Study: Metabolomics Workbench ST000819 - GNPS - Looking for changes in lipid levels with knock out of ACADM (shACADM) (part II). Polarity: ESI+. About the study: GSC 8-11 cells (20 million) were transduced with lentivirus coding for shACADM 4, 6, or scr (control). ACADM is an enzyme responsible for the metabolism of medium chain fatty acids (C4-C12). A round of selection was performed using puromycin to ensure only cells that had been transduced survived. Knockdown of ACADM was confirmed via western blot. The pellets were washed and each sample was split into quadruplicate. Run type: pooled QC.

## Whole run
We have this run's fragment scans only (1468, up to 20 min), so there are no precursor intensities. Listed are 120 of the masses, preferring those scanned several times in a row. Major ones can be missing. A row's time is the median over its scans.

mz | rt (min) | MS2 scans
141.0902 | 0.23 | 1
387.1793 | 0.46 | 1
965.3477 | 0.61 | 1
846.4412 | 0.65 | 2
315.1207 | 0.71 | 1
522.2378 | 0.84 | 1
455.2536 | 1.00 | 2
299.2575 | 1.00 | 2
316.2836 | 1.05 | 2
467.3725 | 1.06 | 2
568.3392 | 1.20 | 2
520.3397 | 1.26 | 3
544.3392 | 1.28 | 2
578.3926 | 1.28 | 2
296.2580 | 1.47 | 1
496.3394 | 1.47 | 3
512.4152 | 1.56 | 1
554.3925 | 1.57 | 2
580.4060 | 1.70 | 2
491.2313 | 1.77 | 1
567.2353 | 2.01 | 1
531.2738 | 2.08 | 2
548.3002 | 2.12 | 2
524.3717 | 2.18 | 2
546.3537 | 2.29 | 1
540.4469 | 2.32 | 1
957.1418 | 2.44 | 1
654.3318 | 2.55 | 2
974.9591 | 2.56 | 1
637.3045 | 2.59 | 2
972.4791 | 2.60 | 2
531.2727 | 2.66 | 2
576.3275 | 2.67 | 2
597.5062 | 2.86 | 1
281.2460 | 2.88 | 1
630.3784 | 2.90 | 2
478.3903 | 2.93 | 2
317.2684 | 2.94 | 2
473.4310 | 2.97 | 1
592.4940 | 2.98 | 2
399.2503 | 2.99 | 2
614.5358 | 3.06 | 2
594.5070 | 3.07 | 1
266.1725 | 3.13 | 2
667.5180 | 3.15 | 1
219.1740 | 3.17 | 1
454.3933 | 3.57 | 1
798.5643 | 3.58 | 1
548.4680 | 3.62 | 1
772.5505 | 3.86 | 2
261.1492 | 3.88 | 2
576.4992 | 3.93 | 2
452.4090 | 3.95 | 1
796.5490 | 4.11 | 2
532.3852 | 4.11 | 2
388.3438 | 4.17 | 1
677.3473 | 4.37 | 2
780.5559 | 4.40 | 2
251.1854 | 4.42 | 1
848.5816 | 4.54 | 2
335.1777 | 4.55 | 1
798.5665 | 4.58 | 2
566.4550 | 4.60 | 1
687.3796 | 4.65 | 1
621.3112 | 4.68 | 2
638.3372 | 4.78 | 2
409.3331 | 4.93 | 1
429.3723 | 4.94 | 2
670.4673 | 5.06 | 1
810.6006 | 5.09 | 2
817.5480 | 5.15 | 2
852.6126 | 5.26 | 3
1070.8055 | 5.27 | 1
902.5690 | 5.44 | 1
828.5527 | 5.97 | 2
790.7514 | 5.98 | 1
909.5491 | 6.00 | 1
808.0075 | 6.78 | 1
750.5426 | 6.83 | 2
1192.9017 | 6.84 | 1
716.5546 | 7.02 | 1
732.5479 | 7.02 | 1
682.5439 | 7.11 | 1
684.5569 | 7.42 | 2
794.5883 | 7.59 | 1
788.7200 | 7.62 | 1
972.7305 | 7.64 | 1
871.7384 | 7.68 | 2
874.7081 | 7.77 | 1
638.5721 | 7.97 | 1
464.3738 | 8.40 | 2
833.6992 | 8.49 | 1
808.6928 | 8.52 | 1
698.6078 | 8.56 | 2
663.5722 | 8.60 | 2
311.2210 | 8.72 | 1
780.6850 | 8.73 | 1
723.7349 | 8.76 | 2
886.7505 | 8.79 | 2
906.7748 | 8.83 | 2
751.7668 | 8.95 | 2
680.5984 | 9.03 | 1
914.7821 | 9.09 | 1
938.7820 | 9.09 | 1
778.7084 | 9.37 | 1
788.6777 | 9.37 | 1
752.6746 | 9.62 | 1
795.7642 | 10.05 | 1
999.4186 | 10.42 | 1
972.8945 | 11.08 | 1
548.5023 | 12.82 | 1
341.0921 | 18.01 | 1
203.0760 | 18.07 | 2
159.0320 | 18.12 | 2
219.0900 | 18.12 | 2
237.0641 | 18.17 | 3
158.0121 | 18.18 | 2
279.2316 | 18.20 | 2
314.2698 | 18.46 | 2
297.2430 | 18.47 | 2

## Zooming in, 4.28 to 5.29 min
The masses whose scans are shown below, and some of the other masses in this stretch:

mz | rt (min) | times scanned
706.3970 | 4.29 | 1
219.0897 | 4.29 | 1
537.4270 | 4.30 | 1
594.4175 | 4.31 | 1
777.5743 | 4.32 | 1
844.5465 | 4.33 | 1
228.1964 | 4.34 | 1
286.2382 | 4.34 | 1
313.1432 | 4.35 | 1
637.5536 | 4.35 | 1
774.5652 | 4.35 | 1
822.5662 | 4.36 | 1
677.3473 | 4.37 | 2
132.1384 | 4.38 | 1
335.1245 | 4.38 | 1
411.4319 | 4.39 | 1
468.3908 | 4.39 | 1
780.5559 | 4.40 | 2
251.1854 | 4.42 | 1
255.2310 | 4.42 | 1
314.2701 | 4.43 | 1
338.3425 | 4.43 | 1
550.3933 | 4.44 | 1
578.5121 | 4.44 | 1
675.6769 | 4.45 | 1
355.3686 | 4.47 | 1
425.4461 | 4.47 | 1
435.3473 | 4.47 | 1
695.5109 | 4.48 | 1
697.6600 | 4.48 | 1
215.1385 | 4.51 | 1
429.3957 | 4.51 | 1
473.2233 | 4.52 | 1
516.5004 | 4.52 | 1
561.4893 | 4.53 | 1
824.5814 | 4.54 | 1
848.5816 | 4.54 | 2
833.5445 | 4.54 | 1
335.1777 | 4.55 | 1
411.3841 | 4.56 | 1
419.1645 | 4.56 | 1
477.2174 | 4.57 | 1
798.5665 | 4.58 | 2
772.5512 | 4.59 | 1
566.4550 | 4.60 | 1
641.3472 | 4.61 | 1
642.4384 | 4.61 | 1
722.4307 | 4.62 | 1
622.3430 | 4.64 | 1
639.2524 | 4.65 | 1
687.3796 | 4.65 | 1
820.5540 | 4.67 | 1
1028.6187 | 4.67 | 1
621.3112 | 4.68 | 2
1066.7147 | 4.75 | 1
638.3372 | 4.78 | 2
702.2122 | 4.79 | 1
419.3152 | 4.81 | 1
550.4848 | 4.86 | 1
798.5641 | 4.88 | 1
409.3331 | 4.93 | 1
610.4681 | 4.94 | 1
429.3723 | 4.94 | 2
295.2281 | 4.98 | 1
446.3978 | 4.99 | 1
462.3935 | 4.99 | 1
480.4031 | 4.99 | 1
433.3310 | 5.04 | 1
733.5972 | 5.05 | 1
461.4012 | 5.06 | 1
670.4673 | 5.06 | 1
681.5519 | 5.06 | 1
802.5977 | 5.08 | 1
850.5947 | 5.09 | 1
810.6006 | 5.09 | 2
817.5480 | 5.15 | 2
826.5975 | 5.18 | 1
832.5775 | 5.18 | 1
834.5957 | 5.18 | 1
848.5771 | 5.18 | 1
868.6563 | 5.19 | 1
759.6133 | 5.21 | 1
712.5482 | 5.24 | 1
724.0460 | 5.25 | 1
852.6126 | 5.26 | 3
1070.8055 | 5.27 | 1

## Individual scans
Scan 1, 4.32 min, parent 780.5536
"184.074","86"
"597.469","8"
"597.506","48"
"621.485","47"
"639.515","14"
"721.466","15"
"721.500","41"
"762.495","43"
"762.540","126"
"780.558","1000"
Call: PC 36:5, C44H78NO8P, [M+H]+; phosphatidylcholine by its class-specific fragments. Only the total of carbons and double bonds is known.
Peak formulas, by exact mass:
- 780.558: precursor
- 639.515: C38H72O5P+
- 184.074: C5H15NO4P+

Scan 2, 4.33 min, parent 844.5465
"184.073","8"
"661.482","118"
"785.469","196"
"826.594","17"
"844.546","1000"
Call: Tentative composition C46H80NNaO9P+. Another ion of the same compound would help confirm this.

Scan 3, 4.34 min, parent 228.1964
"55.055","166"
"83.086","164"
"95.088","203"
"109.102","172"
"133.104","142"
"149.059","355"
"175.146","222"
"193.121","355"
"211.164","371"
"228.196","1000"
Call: Composition C13H26NO2+; not identified further.

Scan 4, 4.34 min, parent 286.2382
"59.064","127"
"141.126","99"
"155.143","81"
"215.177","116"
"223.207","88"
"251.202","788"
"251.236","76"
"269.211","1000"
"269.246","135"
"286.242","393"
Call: Tentative composition C16H32NO3+. Another ion of the same compound would help confirm this. Estimated probability 0.78.
Peak formulas, by exact mass:
- 269.211: C16H29O3+
- 251.202: C16H27O2+
- 223.207: C15H27O+
- 155.143: C10H19O+

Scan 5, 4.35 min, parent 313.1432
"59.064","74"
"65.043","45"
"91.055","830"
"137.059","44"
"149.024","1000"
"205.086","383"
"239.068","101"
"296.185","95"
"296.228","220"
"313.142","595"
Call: Ranked ion formulas (unconfirmed): C19H21O4+, score 0.77. If C19H21O4+: assigned ions: 205.086 C12H13O3+, 149.024 C8H5O3+, 91.055 C7H7+. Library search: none.

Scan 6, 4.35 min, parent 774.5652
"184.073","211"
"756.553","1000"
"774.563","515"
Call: Likely the lipid PC 34:2;O (C42H80NO9P, [M+H]+). Estimated probability 0.75.
Peak formulas, by exact mass:
- 774.563: precursor
- 756.553: C42H79NO8P+
- 184.073: C5H15NO4P+

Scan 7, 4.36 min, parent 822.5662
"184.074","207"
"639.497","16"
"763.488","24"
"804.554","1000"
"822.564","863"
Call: Likely the lipid PC 38:6;O (C46H80NO9P, [M+H]+). Estimated probability 0.83.
Peak formulas, by exact mass:
- 822.564: precursor
- 804.554: C46H79NO8P+
- 184.074: C5H15NO4P+

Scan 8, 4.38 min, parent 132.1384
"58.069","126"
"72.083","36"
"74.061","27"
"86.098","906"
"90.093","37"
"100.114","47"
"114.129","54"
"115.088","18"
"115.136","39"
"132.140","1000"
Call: Composition C7H18NO+; not identified further. A better scan would help confirm this. Some main peaks are unassigned, so the spectrum may be mixed.

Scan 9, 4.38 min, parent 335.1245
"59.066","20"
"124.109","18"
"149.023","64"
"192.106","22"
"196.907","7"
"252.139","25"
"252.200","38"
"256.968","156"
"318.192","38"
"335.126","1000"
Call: Composition C19H20NaO4+; not identified further. Another ion of the same compound would help confirm this.

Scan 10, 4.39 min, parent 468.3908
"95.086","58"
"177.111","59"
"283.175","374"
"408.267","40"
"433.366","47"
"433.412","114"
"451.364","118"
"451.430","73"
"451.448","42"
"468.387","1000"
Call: Neutral losses: NH3 to 451.364. Low-mass fragments fit 95.086 C7H11+. Formula: undetermined. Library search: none.

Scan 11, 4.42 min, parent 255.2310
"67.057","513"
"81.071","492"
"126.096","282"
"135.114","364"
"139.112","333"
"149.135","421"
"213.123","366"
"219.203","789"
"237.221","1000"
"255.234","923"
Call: Ion C16H31O2+, likely [M+H]+ of C16H30O2; structure open.

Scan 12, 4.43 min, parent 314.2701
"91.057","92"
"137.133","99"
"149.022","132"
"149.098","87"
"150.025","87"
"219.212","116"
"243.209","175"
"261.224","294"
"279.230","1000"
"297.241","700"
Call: Low-mass fragments fit 137.133 C10H17+. Formula: undetermined. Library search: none.

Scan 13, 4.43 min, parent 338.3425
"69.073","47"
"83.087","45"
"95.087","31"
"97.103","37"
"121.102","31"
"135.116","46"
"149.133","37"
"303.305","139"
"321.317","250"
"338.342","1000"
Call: Composition C22H44NO+; not identified further. Estimated probability 1.00. Class: Fatty Acyls.
Peak formulas, by exact mass:
- 338.342: precursor
- 321.317: C22H41O+
- 303.305: C22H39+
- 149.133: C11H17+
- 121.102: C9H13+
- 95.087: C7H11+

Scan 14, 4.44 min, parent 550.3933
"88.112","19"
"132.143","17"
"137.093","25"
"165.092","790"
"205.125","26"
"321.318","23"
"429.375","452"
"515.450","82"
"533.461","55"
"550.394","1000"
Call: Tentative composition C32H56NO4S+. Estimated probability 0.87.
Peak formulas, by exact mass:
- 550.394: precursor
- 165.092: C10H13O2+

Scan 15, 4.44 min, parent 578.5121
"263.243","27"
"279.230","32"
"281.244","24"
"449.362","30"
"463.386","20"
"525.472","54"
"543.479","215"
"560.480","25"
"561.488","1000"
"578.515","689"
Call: Ion C36H68NO4+, likely [M+NH4]+ of C36H64O4; structure open. Estimated probability 0.86. Class: Fatty Acyls.
Peak formulas, by exact mass:
- 578.515: precursor
- 561.488: C36H65O4+
- 543.479: C36H63O3+

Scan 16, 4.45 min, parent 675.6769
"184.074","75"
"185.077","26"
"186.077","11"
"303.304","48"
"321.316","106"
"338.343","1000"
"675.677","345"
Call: Composition C44H87N2O2+; not identified further. Estimated probability 0.98.
Peak formulas, by exact mass:
- 675.677: precursor
- 338.343: C22H44NO+
- 321.316: C22H41O+
- 303.304: C22H39+

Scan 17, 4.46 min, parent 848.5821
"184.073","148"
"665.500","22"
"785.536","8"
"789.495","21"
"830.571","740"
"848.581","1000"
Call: Likely the lipid PC 40:7;O (C48H82NO9P, [M+H]+). A better scan would help confirm this. Estimated probability 0.78.
Peak formulas, by exact mass:
- 848.581: precursor
- 830.571: C48H81NO8P+
- 184.073: C5H15NO4P+

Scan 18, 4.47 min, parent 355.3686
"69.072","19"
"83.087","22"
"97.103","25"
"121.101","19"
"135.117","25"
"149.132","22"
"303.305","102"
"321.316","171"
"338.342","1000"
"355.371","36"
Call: Tentative composition C22H47N2O+. Estimated probability 0.81.
Peak formulas, by exact mass:
- 355.371: precursor
- 338.342: C22H44NO+

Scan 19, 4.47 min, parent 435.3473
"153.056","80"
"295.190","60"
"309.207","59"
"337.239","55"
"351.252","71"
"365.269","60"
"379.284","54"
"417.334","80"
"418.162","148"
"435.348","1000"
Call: Ion C27H47O4+, likely [M+H]+ of C27H46O4; structure open. Estimated probability 0.78.
Peak formulas, by exact mass:
- 435.348: precursor
- 379.284: C23H39O4+
- 365.269: C22H37O4+
- 351.252: C21H35O4+
- 337.239: C20H33O4+
- 309.207: C18H29O4+
- 295.190: C17H27O4+
- 153.056: C8H9O3+

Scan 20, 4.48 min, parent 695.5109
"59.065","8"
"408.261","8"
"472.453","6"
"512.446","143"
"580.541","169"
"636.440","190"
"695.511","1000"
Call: [M+Na]+ of SM 32:2;O2, C37H73N2O6P. Estimated probability 0.96.
Peak formulas, by exact mass:
- 695.511: precursor
- 636.440: C34H64NNaO6P+

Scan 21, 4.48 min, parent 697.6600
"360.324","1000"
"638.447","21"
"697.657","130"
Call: Tentative composition C44H86N2NaO2+. Another ion of the same compound would help confirm this. Estimated probability 0.84.
Peak formulas, by exact mass:
- 697.657: precursor
- 360.324: C22H43NNaO+

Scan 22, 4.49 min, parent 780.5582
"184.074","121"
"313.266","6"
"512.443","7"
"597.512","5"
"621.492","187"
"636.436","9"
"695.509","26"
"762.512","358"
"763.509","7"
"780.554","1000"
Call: Composition C44H79NO8P+; not identified further.

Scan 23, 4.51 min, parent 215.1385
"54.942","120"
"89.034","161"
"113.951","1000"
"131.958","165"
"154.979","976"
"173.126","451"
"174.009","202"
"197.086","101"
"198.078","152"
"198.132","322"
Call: Formula: undetermined. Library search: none.

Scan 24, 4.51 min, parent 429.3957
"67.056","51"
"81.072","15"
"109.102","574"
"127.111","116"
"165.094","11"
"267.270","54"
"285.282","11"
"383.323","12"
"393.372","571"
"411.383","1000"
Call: Ion C26H53O4+, likely [M+H]+ of C26H52O4; structure open. Estimated probability 1.00. Class: Fatty Acyls.
Peak formulas, by exact mass:
- 411.383: C26H51O3+
- 393.372: C26H49O2+
- 267.270: C18H35O+
- 127.111: C8H15O+
- 109.102: C8H13+

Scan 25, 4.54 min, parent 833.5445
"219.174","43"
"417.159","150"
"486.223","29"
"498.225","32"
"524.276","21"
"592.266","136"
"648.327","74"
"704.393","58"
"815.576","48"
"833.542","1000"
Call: Formula: undetermined. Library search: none.

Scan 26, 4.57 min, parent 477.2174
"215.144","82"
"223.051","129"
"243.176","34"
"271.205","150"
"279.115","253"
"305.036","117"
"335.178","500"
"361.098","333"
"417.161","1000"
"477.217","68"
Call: Ranked ion formulas (unconfirmed): C31H29N2O3+, score 0.17. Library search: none.

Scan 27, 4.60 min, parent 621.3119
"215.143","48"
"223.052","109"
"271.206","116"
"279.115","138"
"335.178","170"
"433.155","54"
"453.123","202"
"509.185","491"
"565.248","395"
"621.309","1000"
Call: Ion C33H51O7P2+, likely [M+H]+ of C33H50O7P2; structure open. Estimated probability 0.95. Class: Benzene and substituted derivatives.
Peak formulas, by exact mass:
- 621.309: precursor
- 565.248: C29H43O7P2+
- 509.185: C25H35O7P2+
- 453.123: C21H27O7P2+
- 433.155: C19H31O7P2+
- 335.178: C19H28O3P+
- 279.115: C15H20O3P+
- 271.206: C19H27O+
- 223.052: C11H12O3P+
- 215.143: C15H19O+

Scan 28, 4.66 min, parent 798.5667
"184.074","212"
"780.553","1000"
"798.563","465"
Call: Tentatively the lipid PC 36:4;O (C44H80NO9P, [M+H]+). Estimated probability 0.59.
Peak formulas, by exact mass:
- 798.563: precursor
- 780.553: C44H79NO8P+
- 184.074: C5H15NO4P+

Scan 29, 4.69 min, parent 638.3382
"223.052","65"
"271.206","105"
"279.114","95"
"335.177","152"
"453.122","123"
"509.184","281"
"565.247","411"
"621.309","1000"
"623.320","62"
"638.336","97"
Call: Tentative composition C33H54NO7P2+. Estimated probability 0.59.
Structure candidates for C33H50O7P2 [M+NH4]+, most likely first:
- CC(C)(C)c1ccc(OP2OCC3(CO2)COP(=O)(Oc2ccc(C(C)(C)C)cc2C(C)(C)C)OC3)c(C(C)(C)C)c1 (0.39)
- something else (0.61)
Peak formulas, by exact mass:
- 638.336: precursor
- 621.309: C33H51O7P2+
- 565.247: C29H43O7P2+
- 509.184: C25H35O7P2+
- 453.122: C21H27O7P2+
- 271.206: C19H27O+
- 223.052: C11H12O3P+

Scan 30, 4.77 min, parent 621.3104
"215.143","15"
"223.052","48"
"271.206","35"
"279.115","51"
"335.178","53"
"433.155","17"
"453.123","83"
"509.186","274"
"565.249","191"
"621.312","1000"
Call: Ion C33H51O7P2+, likely [M+H]+ of C33H50O7P2; structure open. Estimated probability 0.94. Class: Benzene and substituted derivatives.
Peak formulas, by exact mass:
- 621.312: precursor
- 565.249: C29H43O7P2+
- 509.186: C25H35O7P2+
- 453.123: C21H27O7P2+
- 433.155: C19H31O7P2+
- 335.178: C19H28O3P+
- 279.115: C15H20O3P+
- 271.206: C19H27O+
- 223.052: C11H12O3P+
- 215.143: C15H19O+

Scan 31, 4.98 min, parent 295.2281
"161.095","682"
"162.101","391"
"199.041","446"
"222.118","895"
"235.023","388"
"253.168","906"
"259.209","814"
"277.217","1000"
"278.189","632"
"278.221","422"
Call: Tentative composition C18H31O3+. The call may need more than this one scan.

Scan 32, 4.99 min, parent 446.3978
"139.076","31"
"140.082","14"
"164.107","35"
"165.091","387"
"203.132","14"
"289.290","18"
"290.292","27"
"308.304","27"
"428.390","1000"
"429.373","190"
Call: C29H52NO2+ fits the precursor's mass; [M+H]+ of C29H51NO2. Structure not assigned.
Peak formulas, by exact mass:
- 429.373: C29H49O2+
- 428.390: C29H50NO+
- 165.091: C10H13O2+

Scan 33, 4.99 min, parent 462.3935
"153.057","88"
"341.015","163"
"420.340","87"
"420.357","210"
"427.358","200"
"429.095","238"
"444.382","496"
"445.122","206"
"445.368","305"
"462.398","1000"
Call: Neutral losses: NH3 to 445.368, H2O + NH3 to 427.358. Formula: undetermined. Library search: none.

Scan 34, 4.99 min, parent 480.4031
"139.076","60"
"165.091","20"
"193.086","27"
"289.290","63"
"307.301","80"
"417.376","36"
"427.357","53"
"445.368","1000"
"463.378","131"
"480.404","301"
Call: Ion C29H54NO4+, likely [M+NH4]+ of C29H50O4; structure open. Estimated probability 0.82.
Structure candidates for C29H50O4 [M+NH4]+, most likely first:
- Alpha-Tocospiro A, CC(=O)C1(O)C(C)=C(C)C(=O)C12CCC(C)(CCCC(C)CCCC(C)CCCC(C)C)O2 (0.19)
- CC1=C(C)C(=O)C2(CCC(C)(O)CCCC(C)CCCC(C)CCCC(C)C)OC2(C)C1=O (0.12)
- CC(=O)C12OC(C)(CCCC(C)CCCC(C)CCCC(C)C)CCC1(O)C(=O)C(C)=C2C (0.07)
- something else (0.62)
Peak formulas, by exact mass:
- 480.404: precursor
- 463.378: C29H51O4+
- 445.368: C29H49O3+
- 427.357: C29H47O2+
- 307.301: C21H39O+
- 289.290: C21H37+
- 139.076: C8H11O2+

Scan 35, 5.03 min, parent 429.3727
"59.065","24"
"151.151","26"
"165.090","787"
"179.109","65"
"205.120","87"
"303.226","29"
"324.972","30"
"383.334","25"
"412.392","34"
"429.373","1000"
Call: Comes out with scan 32, and together they fit one molecule, C29H51NO2, as [M+H]+ there and [M+H-NH3]+ here. So this ion is probably C29H49O2+.

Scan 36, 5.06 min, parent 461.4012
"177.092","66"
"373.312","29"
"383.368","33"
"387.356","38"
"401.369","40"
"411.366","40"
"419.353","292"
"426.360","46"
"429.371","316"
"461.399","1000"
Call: Ion C30H53O3+, likely [M+H]+ of C30H52O3; structure open.

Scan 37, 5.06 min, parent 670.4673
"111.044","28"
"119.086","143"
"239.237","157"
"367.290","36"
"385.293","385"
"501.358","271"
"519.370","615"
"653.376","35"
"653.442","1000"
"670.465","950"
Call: Neutral losses: NH3 to 653.442. Low-mass fragments fit 119.086 C9H11+. Ranked ion formulas (unconfirmed): C35H64N3O9+, score 0.12. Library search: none.

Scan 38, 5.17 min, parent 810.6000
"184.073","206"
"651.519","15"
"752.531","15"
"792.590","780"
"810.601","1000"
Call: Ion C46H85NO8P+, likely [M+H]+ of C46H84NO8P; structure open. Estimated probability 0.82. Class: Glycerophospholipids.
Peak formulas, by exact mass:
- 810.601: precursor
- 792.590: C46H83NO7P+
- 184.073: C5H15NO4P+

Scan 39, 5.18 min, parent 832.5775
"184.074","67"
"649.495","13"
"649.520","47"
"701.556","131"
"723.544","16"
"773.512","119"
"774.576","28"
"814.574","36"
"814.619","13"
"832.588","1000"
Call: Tentative composition C46H84NNaO8P+. Another ion of the same compound would help confirm this. Estimated probability 0.84.
Peak formulas, by exact mass:
- 832.588: precursor
- 814.574: C46H82NNaO7P+
- 774.576: C44H82NNaO6P+
- 773.512: C43H75NaO8P+
- 723.544: C44H77NaO4P+

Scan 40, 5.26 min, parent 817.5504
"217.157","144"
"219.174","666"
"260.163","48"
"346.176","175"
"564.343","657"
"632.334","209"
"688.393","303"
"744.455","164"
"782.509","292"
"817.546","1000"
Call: Ion C48H73N4O7+, likely [M+NH4]+ of C48H69N3O7; structure open. Estimated probability 0.74. Class: Benzene and substituted derivatives.
Structure candidates for C48H69N3O7 [M+NH4]+, most likely first:
- CC(C)(C)c1cc(Cn2c(=O)n(Cc3cc(C(C)(C)C)c(O)c(C(C)(C)C)c3)c(=O)n(C(O)c3cc(C(C)(C)C)c(O)c(C(C)(C)C)c3)c2=O)cc(C(C)(C)C)c1O (in silico) (0.12)
- CC(C)(C)c1cc(Cn2c(=O)n(Cc3cc(C(C)(C)C)c(O)c(C(C)(C)C)c3)c(=O)n(Cc3cc(C(C)(C)C)c(O)c(C(C)(C)CO)c3)c2=O)cc(C(C)(C)C)c1O (in silico) (0.04)
- something else (0.84)
Peak formulas, by exact mass:
- 817.546: precursor
- 782.509: C48H68N3O6+
- 632.334: C36H46N3O7+
- 564.343: C33H46N3O5+
- 346.176: C18H24N3O4+
- 219.174: C15H23O+
- 217.157: C13H19N3+•

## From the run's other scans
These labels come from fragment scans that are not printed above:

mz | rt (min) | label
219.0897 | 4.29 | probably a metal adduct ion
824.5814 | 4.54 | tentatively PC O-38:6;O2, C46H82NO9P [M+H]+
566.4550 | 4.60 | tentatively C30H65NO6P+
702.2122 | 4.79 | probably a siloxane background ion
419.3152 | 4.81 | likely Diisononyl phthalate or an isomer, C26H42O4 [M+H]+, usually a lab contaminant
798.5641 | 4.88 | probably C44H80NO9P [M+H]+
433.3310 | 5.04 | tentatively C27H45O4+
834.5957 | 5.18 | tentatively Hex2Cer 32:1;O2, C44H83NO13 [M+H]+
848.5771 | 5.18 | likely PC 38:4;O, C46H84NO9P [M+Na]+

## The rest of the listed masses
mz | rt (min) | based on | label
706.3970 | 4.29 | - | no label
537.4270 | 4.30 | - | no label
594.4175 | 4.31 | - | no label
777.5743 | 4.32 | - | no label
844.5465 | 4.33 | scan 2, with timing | probably [M+Na]+ of the molecule that gives 822.5662 (likely PC 38:6;O)
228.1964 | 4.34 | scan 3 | probably C13H26NO2+
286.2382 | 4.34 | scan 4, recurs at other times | tentatively C16H32NO3+ (perhaps background, or a peak's tail)
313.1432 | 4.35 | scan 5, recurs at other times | no label (perhaps background, or a peak's tail)
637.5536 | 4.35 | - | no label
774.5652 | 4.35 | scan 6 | likely PC 34:2;O, C42H80NO9P [M+H]+
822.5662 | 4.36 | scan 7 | likely PC 38:6;O, C46H80NO9P [M+H]+
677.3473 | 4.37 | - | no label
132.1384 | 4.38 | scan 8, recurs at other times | probably C7H18NO+ (the spectrum may be mixed) (perhaps background, or a peak's tail)
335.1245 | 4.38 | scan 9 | probably C19H20NaO4+
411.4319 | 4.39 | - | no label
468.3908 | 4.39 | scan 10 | no label
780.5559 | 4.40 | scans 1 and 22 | PC 36:5, C44H78NO8P [M+H]+
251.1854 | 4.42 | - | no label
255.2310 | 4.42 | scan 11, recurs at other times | probably C16H30O2 [M+H]+ (perhaps background, or a peak's tail)
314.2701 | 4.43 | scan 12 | no label
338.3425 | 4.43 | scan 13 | C22H44NO+
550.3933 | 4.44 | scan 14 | tentatively C32H56NO4S+
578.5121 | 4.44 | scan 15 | probably C36H64O4 [M+NH4]+
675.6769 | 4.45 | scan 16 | C44H87N2O2+
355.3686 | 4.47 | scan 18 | tentatively C22H47N2O+
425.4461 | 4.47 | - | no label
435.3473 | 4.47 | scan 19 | probably C27H46O4 [M+H]+
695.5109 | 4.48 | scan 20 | SM 32:2;O2, C37H73N2O6P [M+Na]+
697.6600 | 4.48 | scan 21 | tentatively C44H86N2NaO2+
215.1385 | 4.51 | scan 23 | no label
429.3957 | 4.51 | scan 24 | probably C26H52O4 [M+H]+
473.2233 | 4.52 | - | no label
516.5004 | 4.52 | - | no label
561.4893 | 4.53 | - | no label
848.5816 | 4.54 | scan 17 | likely PC 40:7;O, C48H82NO9P [M+H]+
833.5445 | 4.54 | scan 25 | no label
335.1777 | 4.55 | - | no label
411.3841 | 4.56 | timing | probably [M+H-H2O]+ of the molecule that gives 429.3957 (C26H52O4)
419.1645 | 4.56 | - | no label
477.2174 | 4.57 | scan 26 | no label
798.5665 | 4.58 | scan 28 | tentatively PC 36:4;O, C44H80NO9P [M+H]+
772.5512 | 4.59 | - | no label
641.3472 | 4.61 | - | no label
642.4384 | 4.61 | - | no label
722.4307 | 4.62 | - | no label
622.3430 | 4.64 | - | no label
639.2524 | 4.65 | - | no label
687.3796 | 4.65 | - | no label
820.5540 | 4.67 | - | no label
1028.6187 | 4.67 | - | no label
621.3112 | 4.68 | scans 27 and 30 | probably C33H50O7P2 [M+H]+
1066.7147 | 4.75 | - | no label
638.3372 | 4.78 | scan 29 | tentatively C33H54NO7P2+
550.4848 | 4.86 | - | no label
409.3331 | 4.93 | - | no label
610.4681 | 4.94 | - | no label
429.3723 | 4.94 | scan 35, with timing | probably [M+H-NH3]+ of the molecule that gives 446.3978 (C29H51NO2)
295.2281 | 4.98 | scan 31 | tentatively C18H31O3+
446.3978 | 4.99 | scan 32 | probably C29H51NO2 [M+H]+
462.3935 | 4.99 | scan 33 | no label
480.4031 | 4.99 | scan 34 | probably C29H50O4 [M+NH4]+
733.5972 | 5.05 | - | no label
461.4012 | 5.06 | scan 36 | probably C30H52O3 [M+H]+
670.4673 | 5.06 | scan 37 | no label
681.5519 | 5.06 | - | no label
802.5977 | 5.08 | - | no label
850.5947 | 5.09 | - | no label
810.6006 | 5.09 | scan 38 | probably C46H84NO8P [M+H]+
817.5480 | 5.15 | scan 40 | probably C48H69N3O7 [M+NH4]+
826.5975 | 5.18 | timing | probably [M+H]+ of the molecule that gives 848.5771 (likely PC 38:4;O)
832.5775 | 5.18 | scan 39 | tentatively C46H84NNaO8P+
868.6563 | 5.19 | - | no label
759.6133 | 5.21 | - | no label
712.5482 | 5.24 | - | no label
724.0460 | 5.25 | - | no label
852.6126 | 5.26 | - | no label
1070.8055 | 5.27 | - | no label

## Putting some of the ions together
- At 4.36 min, 2 masses probably come from one molecule, likely PC 38:6;O (C46H80NO9P): 822.5662 [M+H]+ and 844.5465 [M+Na]+.
- At 4.51 min, 2 masses probably come from one molecule, C26H52O4: 429.3957 [M+H]+ and 411.3841 [M+H-H2O]+.
- At 4.99 min, 2 masses probably come from one molecule, C29H51NO2: 446.3978 [M+H]+ and 429.3723 [M+H-NH3]+.
- At 5.18 min, 2 masses probably come from one molecule, likely PC 38:4;O (C46H84NO9P): 848.5771 [M+Na]+ and 826.5975 [M+H]+.